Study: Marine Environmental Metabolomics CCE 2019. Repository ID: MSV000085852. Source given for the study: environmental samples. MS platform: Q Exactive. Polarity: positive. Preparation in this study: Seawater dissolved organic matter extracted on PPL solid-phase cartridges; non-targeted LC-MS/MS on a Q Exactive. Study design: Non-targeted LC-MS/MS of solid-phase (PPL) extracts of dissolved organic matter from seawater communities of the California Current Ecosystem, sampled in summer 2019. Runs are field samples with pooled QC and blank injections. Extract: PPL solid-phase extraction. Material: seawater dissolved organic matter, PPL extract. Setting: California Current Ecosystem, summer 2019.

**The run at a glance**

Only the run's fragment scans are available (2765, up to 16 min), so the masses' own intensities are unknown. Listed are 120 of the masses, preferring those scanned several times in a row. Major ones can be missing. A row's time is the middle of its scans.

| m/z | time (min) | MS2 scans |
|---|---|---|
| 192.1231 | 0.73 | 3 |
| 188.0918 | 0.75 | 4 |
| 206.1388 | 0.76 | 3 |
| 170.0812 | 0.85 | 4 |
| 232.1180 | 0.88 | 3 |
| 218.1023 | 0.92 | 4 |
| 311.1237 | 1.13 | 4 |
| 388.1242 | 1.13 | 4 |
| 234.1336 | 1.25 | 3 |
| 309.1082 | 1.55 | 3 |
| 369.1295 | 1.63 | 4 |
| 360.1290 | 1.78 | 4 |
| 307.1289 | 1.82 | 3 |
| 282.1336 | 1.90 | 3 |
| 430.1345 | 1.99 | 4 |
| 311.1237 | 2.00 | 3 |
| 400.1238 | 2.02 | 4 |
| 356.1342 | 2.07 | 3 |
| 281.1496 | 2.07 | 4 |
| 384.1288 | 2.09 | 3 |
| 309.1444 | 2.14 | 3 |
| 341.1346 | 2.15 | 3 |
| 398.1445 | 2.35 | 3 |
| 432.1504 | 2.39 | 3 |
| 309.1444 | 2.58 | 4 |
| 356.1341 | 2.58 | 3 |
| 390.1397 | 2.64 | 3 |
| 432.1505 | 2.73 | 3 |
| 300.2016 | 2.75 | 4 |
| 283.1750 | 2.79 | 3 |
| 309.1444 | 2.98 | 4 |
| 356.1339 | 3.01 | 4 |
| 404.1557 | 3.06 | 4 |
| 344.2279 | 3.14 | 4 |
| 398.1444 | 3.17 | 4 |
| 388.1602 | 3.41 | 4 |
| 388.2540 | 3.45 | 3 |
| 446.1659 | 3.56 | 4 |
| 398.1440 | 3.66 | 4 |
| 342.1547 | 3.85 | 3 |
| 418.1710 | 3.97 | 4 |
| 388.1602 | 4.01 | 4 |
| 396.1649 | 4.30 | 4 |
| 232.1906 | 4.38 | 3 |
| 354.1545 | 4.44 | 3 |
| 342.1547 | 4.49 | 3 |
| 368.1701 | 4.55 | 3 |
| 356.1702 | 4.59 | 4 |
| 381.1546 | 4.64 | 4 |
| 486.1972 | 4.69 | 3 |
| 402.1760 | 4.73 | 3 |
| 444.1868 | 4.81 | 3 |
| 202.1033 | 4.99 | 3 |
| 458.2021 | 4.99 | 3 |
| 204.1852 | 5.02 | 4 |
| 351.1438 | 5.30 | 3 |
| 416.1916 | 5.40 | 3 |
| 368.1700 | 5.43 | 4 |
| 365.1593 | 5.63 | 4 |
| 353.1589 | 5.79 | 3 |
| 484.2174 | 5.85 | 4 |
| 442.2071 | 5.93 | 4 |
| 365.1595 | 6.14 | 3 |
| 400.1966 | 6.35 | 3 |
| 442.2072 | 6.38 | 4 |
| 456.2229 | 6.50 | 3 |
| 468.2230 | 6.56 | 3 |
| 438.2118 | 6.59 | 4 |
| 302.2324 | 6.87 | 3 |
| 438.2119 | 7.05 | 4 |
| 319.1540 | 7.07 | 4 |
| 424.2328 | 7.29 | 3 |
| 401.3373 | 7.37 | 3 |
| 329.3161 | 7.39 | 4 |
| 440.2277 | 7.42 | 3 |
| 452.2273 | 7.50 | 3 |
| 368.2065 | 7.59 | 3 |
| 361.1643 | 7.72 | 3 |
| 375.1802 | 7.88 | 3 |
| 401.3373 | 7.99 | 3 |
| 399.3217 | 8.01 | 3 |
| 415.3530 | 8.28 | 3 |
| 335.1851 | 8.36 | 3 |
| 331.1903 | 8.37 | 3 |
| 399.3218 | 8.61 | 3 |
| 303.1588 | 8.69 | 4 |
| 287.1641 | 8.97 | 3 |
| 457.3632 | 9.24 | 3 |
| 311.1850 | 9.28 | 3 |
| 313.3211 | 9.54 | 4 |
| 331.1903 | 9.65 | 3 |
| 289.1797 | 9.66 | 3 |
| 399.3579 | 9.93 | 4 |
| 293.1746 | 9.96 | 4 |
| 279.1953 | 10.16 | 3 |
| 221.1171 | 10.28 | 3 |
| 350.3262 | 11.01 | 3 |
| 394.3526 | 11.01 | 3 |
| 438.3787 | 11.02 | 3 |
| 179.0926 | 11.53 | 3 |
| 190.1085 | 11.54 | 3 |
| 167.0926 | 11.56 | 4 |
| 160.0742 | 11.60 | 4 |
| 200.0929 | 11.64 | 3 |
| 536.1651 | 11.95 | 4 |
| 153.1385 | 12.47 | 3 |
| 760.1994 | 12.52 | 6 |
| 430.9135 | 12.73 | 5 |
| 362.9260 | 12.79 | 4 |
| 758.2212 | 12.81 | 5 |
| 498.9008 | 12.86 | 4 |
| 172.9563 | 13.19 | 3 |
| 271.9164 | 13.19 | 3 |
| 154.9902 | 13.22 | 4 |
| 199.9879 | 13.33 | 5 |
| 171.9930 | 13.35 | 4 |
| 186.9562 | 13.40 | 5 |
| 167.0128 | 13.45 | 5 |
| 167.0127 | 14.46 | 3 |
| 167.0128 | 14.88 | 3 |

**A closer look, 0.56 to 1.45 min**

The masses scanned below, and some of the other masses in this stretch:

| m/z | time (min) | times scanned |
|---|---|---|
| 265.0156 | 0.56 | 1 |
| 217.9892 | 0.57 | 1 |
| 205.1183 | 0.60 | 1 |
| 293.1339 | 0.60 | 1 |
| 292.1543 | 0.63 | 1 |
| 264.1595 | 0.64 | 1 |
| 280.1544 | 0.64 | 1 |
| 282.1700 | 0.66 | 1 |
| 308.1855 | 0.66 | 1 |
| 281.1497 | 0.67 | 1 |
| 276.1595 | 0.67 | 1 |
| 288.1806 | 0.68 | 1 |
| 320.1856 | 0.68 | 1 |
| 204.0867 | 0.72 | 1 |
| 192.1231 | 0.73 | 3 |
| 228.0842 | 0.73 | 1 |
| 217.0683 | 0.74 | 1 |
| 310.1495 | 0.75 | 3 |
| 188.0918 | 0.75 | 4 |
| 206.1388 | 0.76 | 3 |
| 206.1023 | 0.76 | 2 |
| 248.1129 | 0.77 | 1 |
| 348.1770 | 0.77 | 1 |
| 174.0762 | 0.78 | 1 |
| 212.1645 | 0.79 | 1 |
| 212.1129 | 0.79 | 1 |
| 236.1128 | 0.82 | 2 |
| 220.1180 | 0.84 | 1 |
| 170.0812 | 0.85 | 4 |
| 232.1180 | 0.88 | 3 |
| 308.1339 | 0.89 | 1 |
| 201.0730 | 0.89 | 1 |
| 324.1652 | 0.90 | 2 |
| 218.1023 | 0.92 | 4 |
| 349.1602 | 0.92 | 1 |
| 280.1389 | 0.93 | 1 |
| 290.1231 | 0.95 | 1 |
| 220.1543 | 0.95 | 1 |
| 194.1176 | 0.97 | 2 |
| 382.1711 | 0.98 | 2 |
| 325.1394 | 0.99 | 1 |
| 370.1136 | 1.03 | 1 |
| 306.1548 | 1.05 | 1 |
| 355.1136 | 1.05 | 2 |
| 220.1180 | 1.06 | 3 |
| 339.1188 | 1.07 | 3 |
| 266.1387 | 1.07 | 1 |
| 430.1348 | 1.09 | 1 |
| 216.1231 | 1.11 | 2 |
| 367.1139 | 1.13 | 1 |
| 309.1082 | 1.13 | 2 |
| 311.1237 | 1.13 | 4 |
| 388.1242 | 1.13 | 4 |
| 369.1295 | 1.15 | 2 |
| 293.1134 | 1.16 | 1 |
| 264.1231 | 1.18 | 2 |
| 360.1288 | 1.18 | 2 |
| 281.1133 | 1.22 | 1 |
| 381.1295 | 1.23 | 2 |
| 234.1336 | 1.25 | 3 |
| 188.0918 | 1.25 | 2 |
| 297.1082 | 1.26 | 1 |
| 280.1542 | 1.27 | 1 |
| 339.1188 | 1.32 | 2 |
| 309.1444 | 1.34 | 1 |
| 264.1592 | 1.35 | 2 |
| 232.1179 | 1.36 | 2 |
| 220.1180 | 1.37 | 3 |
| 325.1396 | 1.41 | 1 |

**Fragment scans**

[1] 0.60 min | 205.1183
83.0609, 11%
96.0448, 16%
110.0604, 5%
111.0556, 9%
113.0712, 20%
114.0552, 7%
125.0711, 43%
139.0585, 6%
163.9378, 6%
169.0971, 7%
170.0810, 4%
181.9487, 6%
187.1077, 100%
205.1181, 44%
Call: Likely formula C8H16N2O4 ([M+H]+, ion C8H17N2O4+). Estimated probability 0.96.
Peaks: m/z 205.1181 precursor; m/z 187.1077 C8H15N2O3+ (H2O lost); m/z 170.0810 C8H12NO3+ (H2O + NH3 lost); m/z 169.0971 C8H13N2O2+ (2 H2O lost); m/z 125.0711 C6H9N2O+; m/z 114.0552 C5H8NO2+ (C3H9NO2 lost); m/z 113.0712 C5H9N2O+ (C3H8O3 lost); m/z 111.0556 C5H7N2O+; m/z 110.0604 C6H8NO+; m/z 96.0448 C5H6NO+; m/z 83.0609 C4H7N2+ (C4H10O4 lost)

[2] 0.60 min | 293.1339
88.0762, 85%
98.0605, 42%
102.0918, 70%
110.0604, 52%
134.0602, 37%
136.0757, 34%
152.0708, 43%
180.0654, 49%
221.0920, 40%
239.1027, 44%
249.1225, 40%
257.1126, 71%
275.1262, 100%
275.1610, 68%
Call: Best ion formula, uncertain: C11H21N2O7+. Estimated probability 0.59.
Candidates for C11H20N2O7 [M+H]+, with the chance of each: agropine, NC(=O)CCC1NCC(C(O)C(O)C(O)CO)OC1=O, p=0.11; CC(=O)NC(C(O)CC(=O)C(=O)O)C(O)C(N)C(C)O (in silico), p=0.03; not listed, p=0.86
Peaks: m/z 239.1027 C11H15N2O4+ (3 H2O lost); m/z 221.0920 C11H13N2O3+; m/z 180.0654 C9H10NO3+; m/z 152.0708 C8H10NO2+; m/z 136.0757 C8H10NO+; m/z 134.0602 C8H8NO+; m/z 110.0604 C6H8NO+ (C5H13NO6 lost); m/z 102.0918 C5H12NO+ (C6H9NO6 lost); m/z 98.0605 C5H8NO+ (C6H13NO6 lost); m/z 88.0762 C4H10NO+

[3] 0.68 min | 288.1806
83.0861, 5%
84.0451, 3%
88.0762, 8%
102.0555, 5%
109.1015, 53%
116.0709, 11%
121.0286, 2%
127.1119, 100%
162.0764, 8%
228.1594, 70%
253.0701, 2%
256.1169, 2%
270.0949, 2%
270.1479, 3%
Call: Composition C14H26NO5+; not identified further. Estimated probability 1.00. Class: Carboxylic acids and derivatives.
Peaks: m/z 228.1594 C12H22NO3+ (C2H4O2 lost); m/z 162.0764 C6H12NO4+ (C8H14O lost); m/z 127.1119 C8H15O+ (C6H11NO4 lost); m/z 116.0709 C5H10NO2+ (C9H16O3 lost); m/z 109.1015 C8H13+ (C6H13NO5 lost); m/z 102.0555 C4H8NO2+ (C10H18O3 lost); m/z 88.0762 C4H10NO+; m/z 83.0861 C6H11+

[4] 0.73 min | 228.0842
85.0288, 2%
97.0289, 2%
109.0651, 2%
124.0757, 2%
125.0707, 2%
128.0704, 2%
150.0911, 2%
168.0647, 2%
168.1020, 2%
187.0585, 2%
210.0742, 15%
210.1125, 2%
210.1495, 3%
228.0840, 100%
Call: Likely formula C8H15NO5 ([M+Na]+, ion C8H15NNaO5+). Estimated probability 0.91.
Peaks: m/z 228.0840 precursor; m/z 210.0742 C8H13NNaO4+ (H2O lost); m/z 187.0585 C6H12NaO5+ (C2H3N lost); m/z 128.0704 C6H10NO2+ (C2H5NaO3 lost); m/z 124.0757 C7H10NO+; m/z 109.0651 C7H9O+; m/z 97.0289 C5H5O2+; m/z 85.0288 C4H5O2+ (C4H10NNaO3 lost)

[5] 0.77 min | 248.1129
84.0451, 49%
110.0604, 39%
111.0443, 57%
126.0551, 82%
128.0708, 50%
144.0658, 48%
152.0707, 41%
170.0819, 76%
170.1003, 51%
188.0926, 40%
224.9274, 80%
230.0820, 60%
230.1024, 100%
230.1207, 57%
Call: Composition C10H18NO6+; not identified further. Estimated probability 1.00.
Peaks: m/z 230.1024 C10H16NO5+ (H2O lost); m/z 188.0926 C8H14NO4+ (C2H4O2 lost); m/z 170.0819 C8H12NO3+ (C2H6O3 lost); m/z 152.0707 C8H10NO2+; m/z 144.0658 C6H10NO3+ (C4H8O3 lost); m/z 128.0708 C6H10NO2+ (C4H8O4 lost); m/z 126.0551 C6H8NO2+ (C4H10O4 lost); m/z 111.0443 C6H7O2+ (C4H11NO4 lost); m/z 110.0604 C6H8NO+ (C4H10O5 lost); m/z 84.0451 C4H6NO+ (C6H12O5 lost)

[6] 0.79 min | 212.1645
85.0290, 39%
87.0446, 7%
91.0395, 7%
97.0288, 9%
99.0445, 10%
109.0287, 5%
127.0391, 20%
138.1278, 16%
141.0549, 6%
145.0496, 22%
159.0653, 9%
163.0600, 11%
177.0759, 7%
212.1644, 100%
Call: Fragments with one fitting formula: 138.1278 C9H16N+, 99.0445 C5H7O2+, 97.0288 C5H5O2+, 87.0446 C4H7O2+, 85.0290 C4H5O2+.

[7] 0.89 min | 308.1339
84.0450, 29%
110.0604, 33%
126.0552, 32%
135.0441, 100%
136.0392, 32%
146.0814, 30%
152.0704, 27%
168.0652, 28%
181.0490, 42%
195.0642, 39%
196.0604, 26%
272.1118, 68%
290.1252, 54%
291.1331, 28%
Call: Likely formula C12H21NO8 ([M+H]+, ion C12H22NO8+). Estimated probability 0.95. Class: Organooxygen compounds.
Peaks: m/z 290.1252 C12H20NO7+ (H2O lost); m/z 196.0604 C9H10NO4+; m/z 168.0652 C8H10NO3+; m/z 152.0704 C8H10NO2+; m/z 146.0814 C6H12NO3+ (C6H10O5 lost); m/z 136.0392 C7H6NO2+; m/z 135.0441 C8H7O2+; m/z 126.0552 C6H8NO2+ (C6H14O6 lost); m/z 110.0604 C6H8NO+ (C6H14O7 lost); m/z 84.0450 C4H6NO+

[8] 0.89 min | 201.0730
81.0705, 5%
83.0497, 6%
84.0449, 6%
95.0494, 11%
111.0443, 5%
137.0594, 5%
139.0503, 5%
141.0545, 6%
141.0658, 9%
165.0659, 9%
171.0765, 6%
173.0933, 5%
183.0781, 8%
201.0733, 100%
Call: Best ion formula, uncertain: C7H14NaO5+.

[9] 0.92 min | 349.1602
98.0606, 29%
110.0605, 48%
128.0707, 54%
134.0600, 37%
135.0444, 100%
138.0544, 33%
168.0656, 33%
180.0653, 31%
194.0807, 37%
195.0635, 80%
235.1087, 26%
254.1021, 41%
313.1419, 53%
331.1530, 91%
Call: Likely formula C14H24N2O8 ([M+H]+, ion C14H25N2O8+). Estimated probability 0.89.
Peaks: m/z 235.1087 C12H15N2O3+; m/z 180.0653 C9H10NO3+; m/z 168.0656 C8H10NO3+ (C6H15NO5 lost); m/z 135.0444 C8H7O2+; m/z 134.0600 C8H8NO+; m/z 128.0707 C6H10NO2+; m/z 110.0605 C6H8NO+; m/z 98.0606 C5H8NO+

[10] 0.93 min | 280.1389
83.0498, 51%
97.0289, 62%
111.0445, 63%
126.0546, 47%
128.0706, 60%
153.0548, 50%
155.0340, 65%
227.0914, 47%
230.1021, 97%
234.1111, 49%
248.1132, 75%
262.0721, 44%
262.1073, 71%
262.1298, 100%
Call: Likely formula C11H21NO7 ([M+H]+, ion C11H22NO7+). Estimated probability 0.84.
Peaks: m/z 262.1298 C11H20NO6+ (H2O lost); m/z 248.1132 C10H18NO6+ (CH4O lost); m/z 227.0914 C11H15O5+ (2 H2O + NH3 lost); m/z 153.0548 C8H9O3+; m/z 128.0706 C6H10NO2+ (C5H12O5 lost); m/z 126.0546 C6H8NO2+; m/z 111.0445 C6H7O2+; m/z 97.0289 C5H5O2+; m/z 83.0498 C5H7O+ (C6H15NO6 lost)

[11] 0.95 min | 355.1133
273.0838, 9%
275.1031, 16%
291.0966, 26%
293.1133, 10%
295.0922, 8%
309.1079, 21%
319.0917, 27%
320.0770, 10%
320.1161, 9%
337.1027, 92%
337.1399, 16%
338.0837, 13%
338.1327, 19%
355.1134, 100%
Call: Likely formula C15H18N2O8 ([M+H]+, ion C15H19N2O8+).

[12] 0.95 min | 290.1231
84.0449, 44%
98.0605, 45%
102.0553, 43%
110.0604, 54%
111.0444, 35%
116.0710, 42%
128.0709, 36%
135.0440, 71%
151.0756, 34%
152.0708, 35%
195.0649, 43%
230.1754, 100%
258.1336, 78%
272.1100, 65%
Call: Appears at about the same time as scan 7, and the two masses fit one molecule, C12H21NO8, as [M+H]+ there and [M+H-H2O]+ here. That would make the ion C12H20NO7+.
Peaks: m/z 195.0649 C10H11O4+; m/z 152.0708 C8H10NO2+ (C4H10O5 lost); m/z 151.0756 C9H11O2+ (C3H9NO5 lost); m/z 135.0440 C8H7O2+; m/z 128.0709 C6H10NO2+ (C6H10O5 lost); m/z 116.0710 C5H10NO2+ (C7H10O5 lost); m/z 111.0444 C6H7O2+ (C6H13NO5 lost); m/z 110.0604 C6H8NO+ (C6H12O6 lost); m/z 102.0553 C4H8NO2+ (C8H12O5 lost); m/z 98.0605 C5H8NO+ (C7H12O6 lost); m/z 84.0449 C4H6NO+

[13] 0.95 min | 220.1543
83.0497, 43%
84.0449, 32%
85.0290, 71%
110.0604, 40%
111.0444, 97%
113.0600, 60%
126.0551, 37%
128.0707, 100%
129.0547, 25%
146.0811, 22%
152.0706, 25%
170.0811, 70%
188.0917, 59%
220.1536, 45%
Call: Likely formula C10H21NO4 ([M+H]+, ion C10H22NO4+). Estimated probability 0.79.
Peaks: m/z 220.1536 precursor; m/z 146.0811 C6H12NO3+ (C4H10O lost); m/z 113.0600 C6H9O2+; m/z 111.0444 C6H7O2+; m/z 110.0604 C6H8NO+; m/z 85.0290 C4H5O2+; m/z 84.0449 C4H6NO+; m/z 83.0497 C5H7O+

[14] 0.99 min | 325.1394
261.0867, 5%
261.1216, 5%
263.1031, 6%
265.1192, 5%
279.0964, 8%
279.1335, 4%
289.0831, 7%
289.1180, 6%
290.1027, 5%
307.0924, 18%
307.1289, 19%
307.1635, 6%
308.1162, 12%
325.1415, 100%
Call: Likely formula C15H20N2O6 ([M+H]+, ion C15H21N2O6+). Estimated probability 0.74.
Peaks: m/z 325.1415 precursor; m/z 307.1289 C15H19N2O5+ (H2O lost); m/z 290.1027 C15H16NO5+ (H2O + NH3 lost); m/z 265.1192 C13H17N2O4+ (C2H4O2 lost); m/z 263.1031 C13H15N2O4+ (C2H6O2 lost)

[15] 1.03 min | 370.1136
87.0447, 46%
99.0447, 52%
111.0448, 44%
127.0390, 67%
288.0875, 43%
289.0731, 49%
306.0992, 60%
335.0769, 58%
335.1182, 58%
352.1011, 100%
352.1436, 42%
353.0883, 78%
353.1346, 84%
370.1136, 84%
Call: Composition C16H20NO9+; not identified further. This ion alone may not settle the call. Estimated probability 0.91.
Peaks: m/z 370.1136 precursor; m/z 353.0883 C16H17O9+ (NH3 lost); m/z 335.0769 C16H15O8+ (H2O + NH3 lost); m/z 306.0992 C15H16NO6+ (CH2O2 + H2O lost); m/z 288.0875 C15H14NO5+; m/z 127.0390 C6H7O3+; m/z 111.0448 C6H7O2+; m/z 99.0447 C5H7O2+; m/z 87.0447 C4H7O2+

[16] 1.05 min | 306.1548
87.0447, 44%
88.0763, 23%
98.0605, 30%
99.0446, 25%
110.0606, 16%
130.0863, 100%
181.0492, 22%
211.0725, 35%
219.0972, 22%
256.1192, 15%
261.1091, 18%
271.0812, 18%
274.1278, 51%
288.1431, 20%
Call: Best ion formula, uncertain: C13H24NO7+. Estimated probability 0.75.
Peaks: m/z 256.1192 C12H18NO5+; m/z 130.0863 C6H12NO2+ (C7H12O5 lost); m/z 110.0606 C6H8NO+ (C7H16O6 lost); m/z 99.0446 C5H7O2+; m/z 98.0605 C5H8NO+; m/z 88.0763 C4H10NO+; m/z 87.0447 C4H7O2+

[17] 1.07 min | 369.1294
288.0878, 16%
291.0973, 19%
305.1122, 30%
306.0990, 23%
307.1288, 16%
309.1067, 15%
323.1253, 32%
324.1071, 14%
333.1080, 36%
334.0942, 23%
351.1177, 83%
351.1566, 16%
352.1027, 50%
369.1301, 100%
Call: Best ion formula, uncertain: C16H21N2O8+. A better scan would help confirm this. Estimated probability 0.86.
Peaks: m/z 369.1301 precursor; m/z 352.1027 C16H18NO8+ (NH3 lost); m/z 334.0942 C16H16NO7+ (H2O + NH3 lost); m/z 323.1253 C15H19N2O6+ (CH2O2 lost); m/z 306.0990 C15H16NO6+ (CH5NO2 lost); m/z 305.1122 C12H19NO8+•; m/z 288.0878 C15H14NO5+

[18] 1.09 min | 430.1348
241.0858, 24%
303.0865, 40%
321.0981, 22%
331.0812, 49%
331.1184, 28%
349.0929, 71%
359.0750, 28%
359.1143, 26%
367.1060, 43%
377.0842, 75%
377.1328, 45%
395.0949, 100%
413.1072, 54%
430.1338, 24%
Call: Composition C18H24NO11+; not identified further.

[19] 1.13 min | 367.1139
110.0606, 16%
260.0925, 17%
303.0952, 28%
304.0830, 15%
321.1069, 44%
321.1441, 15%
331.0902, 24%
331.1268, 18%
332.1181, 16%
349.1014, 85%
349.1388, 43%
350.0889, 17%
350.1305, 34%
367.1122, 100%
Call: Neutral losses: NH3 to 350.0889. Fragments with one fitting formula: 110.0606 C6H8NO+.

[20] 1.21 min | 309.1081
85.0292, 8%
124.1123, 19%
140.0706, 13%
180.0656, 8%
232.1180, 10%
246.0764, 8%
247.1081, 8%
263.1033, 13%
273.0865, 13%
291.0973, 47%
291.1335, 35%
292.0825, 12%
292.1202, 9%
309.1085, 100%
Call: Likely formula C14H16N2O6 ([M+H]+, ion C14H17N2O6+).

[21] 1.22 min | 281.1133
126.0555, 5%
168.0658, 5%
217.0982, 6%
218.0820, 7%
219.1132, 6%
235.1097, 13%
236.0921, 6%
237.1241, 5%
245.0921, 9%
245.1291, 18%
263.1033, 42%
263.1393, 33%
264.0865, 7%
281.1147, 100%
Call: Composition C13H17N2O5+; not identified further. A better scan would help confirm this. Estimated probability 0.91.
Peaks: m/z 281.1147 precursor; m/z 263.1033 C13H15N2O4+ (H2O lost); m/z 245.0921 C13H13N2O3+ (2 H2O lost); m/z 237.1241 C12H17N2O3+ (CO2 lost); m/z 236.0921 C12H14NO4+ (CH3NO lost); m/z 219.1132 C12H15N2O2+ (CH2O3 lost); m/z 218.0820 C12H12NO3+ (CH5NO2 lost); m/z 217.0982 C12H13N2O2+ (CH2O2 + H2O lost); m/z 168.0658 C8H10NO3+ (C5H7NO2 lost); m/z 126.0555 C6H8NO2+ (C7H9NO3 lost)

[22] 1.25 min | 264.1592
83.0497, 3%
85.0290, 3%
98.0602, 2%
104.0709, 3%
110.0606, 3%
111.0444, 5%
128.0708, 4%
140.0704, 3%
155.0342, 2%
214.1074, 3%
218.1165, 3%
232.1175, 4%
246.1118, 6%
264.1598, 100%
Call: Composition C15H22NO3+; not identified further. Estimated probability 0.95.
Peaks: m/z 264.1598 precursor; m/z 140.0704 C7H10NO2+ (C8H12O lost); m/z 128.0708 C6H10NO2+ (C9H12O lost); m/z 111.0444 C6H7O2+ (C9H15NO lost); m/z 110.0606 C6H8NO+ (C9H14O2 lost); m/z 104.0709 C4H10NO2+ (C11H12O lost); m/z 98.0602 C5H8NO+ (C10H14O2 lost); m/z 85.0290 C4H5O2+ (C11H17NO lost); m/z 83.0497 C5H7O+ (C10H15NO2 lost)

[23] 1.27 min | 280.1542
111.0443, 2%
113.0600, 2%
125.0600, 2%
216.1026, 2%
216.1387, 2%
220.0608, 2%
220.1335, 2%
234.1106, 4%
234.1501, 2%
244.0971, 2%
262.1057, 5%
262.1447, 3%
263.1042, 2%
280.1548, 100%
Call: Best ion formula, uncertain: C15H22NO4+. Estimated probability 0.90.
Peaks: m/z 280.1548 precursor; m/z 262.1447 C15H20NO3+ (H2O lost); m/z 234.1501 C14H20NO2+ (CH2O2 lost); m/z 220.1335 C13H18NO2+ (C2H4O2 lost); m/z 216.1387 C14H18NO+ (CH2O2 + H2O lost); m/z 216.1026 C13H14NO2+; m/z 125.0600 C7H9O2+ (C8H13NO2 lost); m/z 113.0600 C6H9O2+ (C9H13NO2 lost); m/z 111.0443 C6H7O2+ (C9H15NO2 lost)

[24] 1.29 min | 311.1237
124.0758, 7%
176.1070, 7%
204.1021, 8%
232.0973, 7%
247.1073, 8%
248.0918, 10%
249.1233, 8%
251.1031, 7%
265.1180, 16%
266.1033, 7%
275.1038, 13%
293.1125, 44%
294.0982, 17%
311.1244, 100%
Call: Likely formula C14H18N2O6 ([M+H]+, ion C14H19N2O6+). Estimated probability 0.86.
Peaks: m/z 311.1244 precursor; m/z 294.0982 C14H16NO6+ (NH3 lost); m/z 275.1038 C14H15N2O4+ (2 H2O lost); m/z 266.1033 C13H16NO5+ (CH3NO lost); m/z 251.1031 C12H15N2O4+ (C2H4O2 lost); m/z 249.1233 C13H17N2O3+ (CH2O3 lost); m/z 248.0918 C13H14NO4+ (CH5NO2 lost); m/z 232.0973 C13H14NO3+ (CH5NO3 lost); m/z 204.1021 C12H14NO2+ (C2H5NO4 lost); m/z 176.1070 C11H14NO+ (C3H5NO5 lost); m/z 124.0758 C7H10NO+ (C7H9NO5 lost)

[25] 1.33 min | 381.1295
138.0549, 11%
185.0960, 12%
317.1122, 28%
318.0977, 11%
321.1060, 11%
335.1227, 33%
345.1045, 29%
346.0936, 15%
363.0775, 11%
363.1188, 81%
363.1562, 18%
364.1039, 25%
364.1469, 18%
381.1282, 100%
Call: Neutral losses: NH3 to 364.1039, H2O + NH3 to 346.0936.

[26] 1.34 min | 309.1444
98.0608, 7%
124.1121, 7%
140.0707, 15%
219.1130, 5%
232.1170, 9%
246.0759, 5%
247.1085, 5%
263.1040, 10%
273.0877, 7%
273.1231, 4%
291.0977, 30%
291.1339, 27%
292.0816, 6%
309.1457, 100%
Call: Composition C15H21N2O5+; not identified further. Estimated probability 0.99.
Peaks: m/z 309.1457 precursor; m/z 291.1339 C15H19N2O4+ (H2O lost); m/z 263.1040 C13H15N2O4+ (C2H6O lost); m/z 247.1085 C13H15N2O3+ (C2H6O2 lost); m/z 219.1130 C12H15N2O2+ (C3H6O3 lost); m/z 140.0707 C7H10NO2+ (C8H11NO3 lost); m/z 124.1121 C8H14N+ (C7H7NO5 lost); m/z 98.0608 C5H8NO+

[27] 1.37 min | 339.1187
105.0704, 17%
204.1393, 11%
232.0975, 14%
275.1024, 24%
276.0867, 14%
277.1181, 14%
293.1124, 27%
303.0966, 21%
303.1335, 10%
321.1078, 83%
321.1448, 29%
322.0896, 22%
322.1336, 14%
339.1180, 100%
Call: Best ion formula, uncertain: C15H19N2O7+.

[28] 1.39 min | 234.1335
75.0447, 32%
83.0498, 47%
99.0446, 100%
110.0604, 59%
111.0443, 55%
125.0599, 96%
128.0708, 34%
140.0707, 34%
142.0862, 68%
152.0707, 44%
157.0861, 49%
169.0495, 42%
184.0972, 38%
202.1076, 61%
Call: Tentatively N-(4-hydroxy-2,5-dimethoxy-6-methyloxan-3-yl)acetamide, COC1OC(C)C(OC)C(O)C1NC(C)=O or a related isomer (C10H19NO5, [M+H]+). Estimated probability 0.50. Class: Organooxygen compounds.
Peaks: m/z 202.1076 C9H16NO4+ (CH4O lost); m/z 184.0972 C9H14NO3+; m/z 157.0861 C8H13O3+ (C2H7NO2 lost); m/z 152.0707 C8H10NO2+; m/z 142.0862 C7H12NO2+ (C3H8O3 lost); m/z 140.0707 C7H10NO2+; m/z 128.0708 C6H10NO2+ (C4H10O3 lost); m/z 125.0599 C7H9O2+; m/z 111.0443 C6H7O2+; m/z 110.0604 C6H8NO+; m/z 99.0446 C5H7O2+ (C5H13NO3 lost); m/z 83.0498 C5H7O+ (C5H13NO4 lost); m/z 75.0447 C3H7O2+ (C7H13NO3 lost)

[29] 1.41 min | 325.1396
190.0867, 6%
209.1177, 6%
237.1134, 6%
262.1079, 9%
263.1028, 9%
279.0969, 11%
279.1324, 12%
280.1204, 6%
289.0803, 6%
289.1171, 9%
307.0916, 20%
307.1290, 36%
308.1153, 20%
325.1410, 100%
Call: Likely formula C15H20N2O6 ([M+H]+, ion C15H21N2O6+). Estimated probability 0.74.
Peaks: m/z 325.1410 precursor; m/z 307.1290 C15H19N2O5+ (H2O lost); m/z 263.1028 C13H15N2O4+ (C2H6O2 lost); m/z 262.1079 C14H16NO4+ (CH5NO2 lost); m/z 237.1134 C13H17O4+ (C2H4N2O2 lost); m/z 209.1177 C12H17O3+ (C3H4N2O3 lost); m/z 190.0867 C11H12NO2+ (C4H9NO4 lost)

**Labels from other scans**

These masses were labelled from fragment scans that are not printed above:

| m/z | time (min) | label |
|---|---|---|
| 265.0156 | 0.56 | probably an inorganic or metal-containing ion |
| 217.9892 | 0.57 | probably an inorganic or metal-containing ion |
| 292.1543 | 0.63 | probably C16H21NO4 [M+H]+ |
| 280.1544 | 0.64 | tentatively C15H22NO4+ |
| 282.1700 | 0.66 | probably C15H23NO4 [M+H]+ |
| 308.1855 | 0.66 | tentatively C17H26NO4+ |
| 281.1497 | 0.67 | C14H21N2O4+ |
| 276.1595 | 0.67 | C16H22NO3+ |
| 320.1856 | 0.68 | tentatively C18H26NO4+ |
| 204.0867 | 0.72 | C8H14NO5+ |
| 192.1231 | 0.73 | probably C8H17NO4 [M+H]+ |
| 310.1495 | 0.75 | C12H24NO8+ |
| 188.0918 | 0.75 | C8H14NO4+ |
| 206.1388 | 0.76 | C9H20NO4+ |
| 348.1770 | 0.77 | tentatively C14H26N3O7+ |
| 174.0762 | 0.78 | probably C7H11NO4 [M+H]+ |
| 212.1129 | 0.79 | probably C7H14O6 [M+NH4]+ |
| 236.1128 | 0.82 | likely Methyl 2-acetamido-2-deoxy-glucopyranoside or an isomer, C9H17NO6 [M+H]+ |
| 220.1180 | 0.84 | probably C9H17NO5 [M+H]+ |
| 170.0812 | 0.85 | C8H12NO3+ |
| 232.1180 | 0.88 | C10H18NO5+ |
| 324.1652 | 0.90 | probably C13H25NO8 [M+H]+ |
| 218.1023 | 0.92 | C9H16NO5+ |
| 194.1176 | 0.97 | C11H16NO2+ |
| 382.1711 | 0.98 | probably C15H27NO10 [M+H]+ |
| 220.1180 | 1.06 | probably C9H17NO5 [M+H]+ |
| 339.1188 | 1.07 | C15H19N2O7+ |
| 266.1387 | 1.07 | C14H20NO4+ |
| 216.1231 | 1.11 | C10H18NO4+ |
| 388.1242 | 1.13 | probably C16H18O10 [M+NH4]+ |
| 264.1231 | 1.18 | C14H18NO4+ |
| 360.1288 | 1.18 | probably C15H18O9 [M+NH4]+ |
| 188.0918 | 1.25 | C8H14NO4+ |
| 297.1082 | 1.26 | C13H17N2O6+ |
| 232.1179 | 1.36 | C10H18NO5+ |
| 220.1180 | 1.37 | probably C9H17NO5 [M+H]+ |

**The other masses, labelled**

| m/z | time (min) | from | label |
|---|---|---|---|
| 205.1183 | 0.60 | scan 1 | probably C8H16N2O4 [M+H]+ |
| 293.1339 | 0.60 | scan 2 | tentatively C11H21N2O7+ |
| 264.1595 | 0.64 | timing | probably [M+H-H2O]+ of the molecule that gives 282.1700 (C15H23NO4) |
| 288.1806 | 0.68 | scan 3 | C14H26NO5+ |
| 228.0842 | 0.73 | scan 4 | probably C8H15NO5 [M+Na]+ |
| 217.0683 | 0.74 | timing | probably [M+Na]+ of the molecule that gives 212.1129 (C7H14O6) |
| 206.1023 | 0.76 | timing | probably [M+H]+ of the molecule that gives 228.0842 (C8H15NO5) |
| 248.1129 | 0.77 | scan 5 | C10H18NO6+ |
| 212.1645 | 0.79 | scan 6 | unknown |
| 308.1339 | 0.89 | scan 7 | probably C12H21NO8 [M+H]+ |
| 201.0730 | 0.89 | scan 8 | tentatively C7H14NaO5+ |
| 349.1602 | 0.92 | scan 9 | probably C14H24N2O8 [M+H]+ |
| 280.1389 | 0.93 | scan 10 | probably C11H21NO7 [M+H]+ |
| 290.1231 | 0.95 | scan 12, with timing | probably [M+H-H2O]+ of the molecule that gives 308.1339 (C12H21NO8) |
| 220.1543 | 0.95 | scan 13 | probably C10H21NO4 [M+H]+ |
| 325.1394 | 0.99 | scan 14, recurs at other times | probably C15H20N2O6 [M+H]+ (perhaps background, or a peak's tail) |
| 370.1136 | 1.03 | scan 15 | probably C16H20NO9+ |
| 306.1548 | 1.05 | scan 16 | tentatively C13H24NO7+ |
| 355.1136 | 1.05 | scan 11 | probably C15H18N2O8 [M+H]+ |
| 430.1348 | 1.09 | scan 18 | probably C18H24NO11+ |
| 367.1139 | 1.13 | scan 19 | unknown |
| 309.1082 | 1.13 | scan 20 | probably C14H16N2O6 [M+H]+ |
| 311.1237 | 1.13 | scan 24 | probably C14H18N2O6 [M+H]+ |
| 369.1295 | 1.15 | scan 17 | tentatively C16H21N2O8+ |
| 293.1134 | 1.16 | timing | probably [M+H-H2O]+ of the molecule that gives 311.1237 (C14H18N2O6) |
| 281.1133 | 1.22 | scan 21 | probably C13H17N2O5+ |
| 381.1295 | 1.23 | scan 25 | unknown |
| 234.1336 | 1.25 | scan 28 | tentatively N-(4-hydroxy-2,5-dimethoxy-6-methyloxan-3-yl)acetamide or an isomer, C10H19NO5 [M+H]+ |
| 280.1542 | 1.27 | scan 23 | tentatively C15H22NO4+ |
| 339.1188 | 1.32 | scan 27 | tentatively C15H19N2O7+ |
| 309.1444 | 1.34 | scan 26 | C15H21N2O5+ |
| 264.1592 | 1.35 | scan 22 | C15H22NO3+ |
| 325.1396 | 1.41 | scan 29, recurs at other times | probably C15H20N2O6 [M+H]+ (perhaps background, or a peak's tail) |

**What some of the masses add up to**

- At 0.66 min, 2 masses probably come from one molecule, C15H23NO4: 282.1700 [M+H]+ and 264.1595 [M+H-H2O]+.
- At 0.73 min, 2 masses probably come from one molecule, C8H15NO5: 228.0842 [M+Na]+ and 206.1023 [M+H]+.
- At 0.79 min, 2 masses probably come from one molecule, C7H14O6: 212.1129 [M+NH4]+ and 217.0683 [M+Na]+.
- At 0.89 min, 2 masses probably come from one molecule, C12H21NO8: 308.1339 [M+H]+ and 290.1231 [M+H-H2O]+.
- At 1.13 min, 2 masses probably come from one molecule, C14H18N2O6: 311.1237 [M+H]+ and 293.1134 [M+H-H2O]+.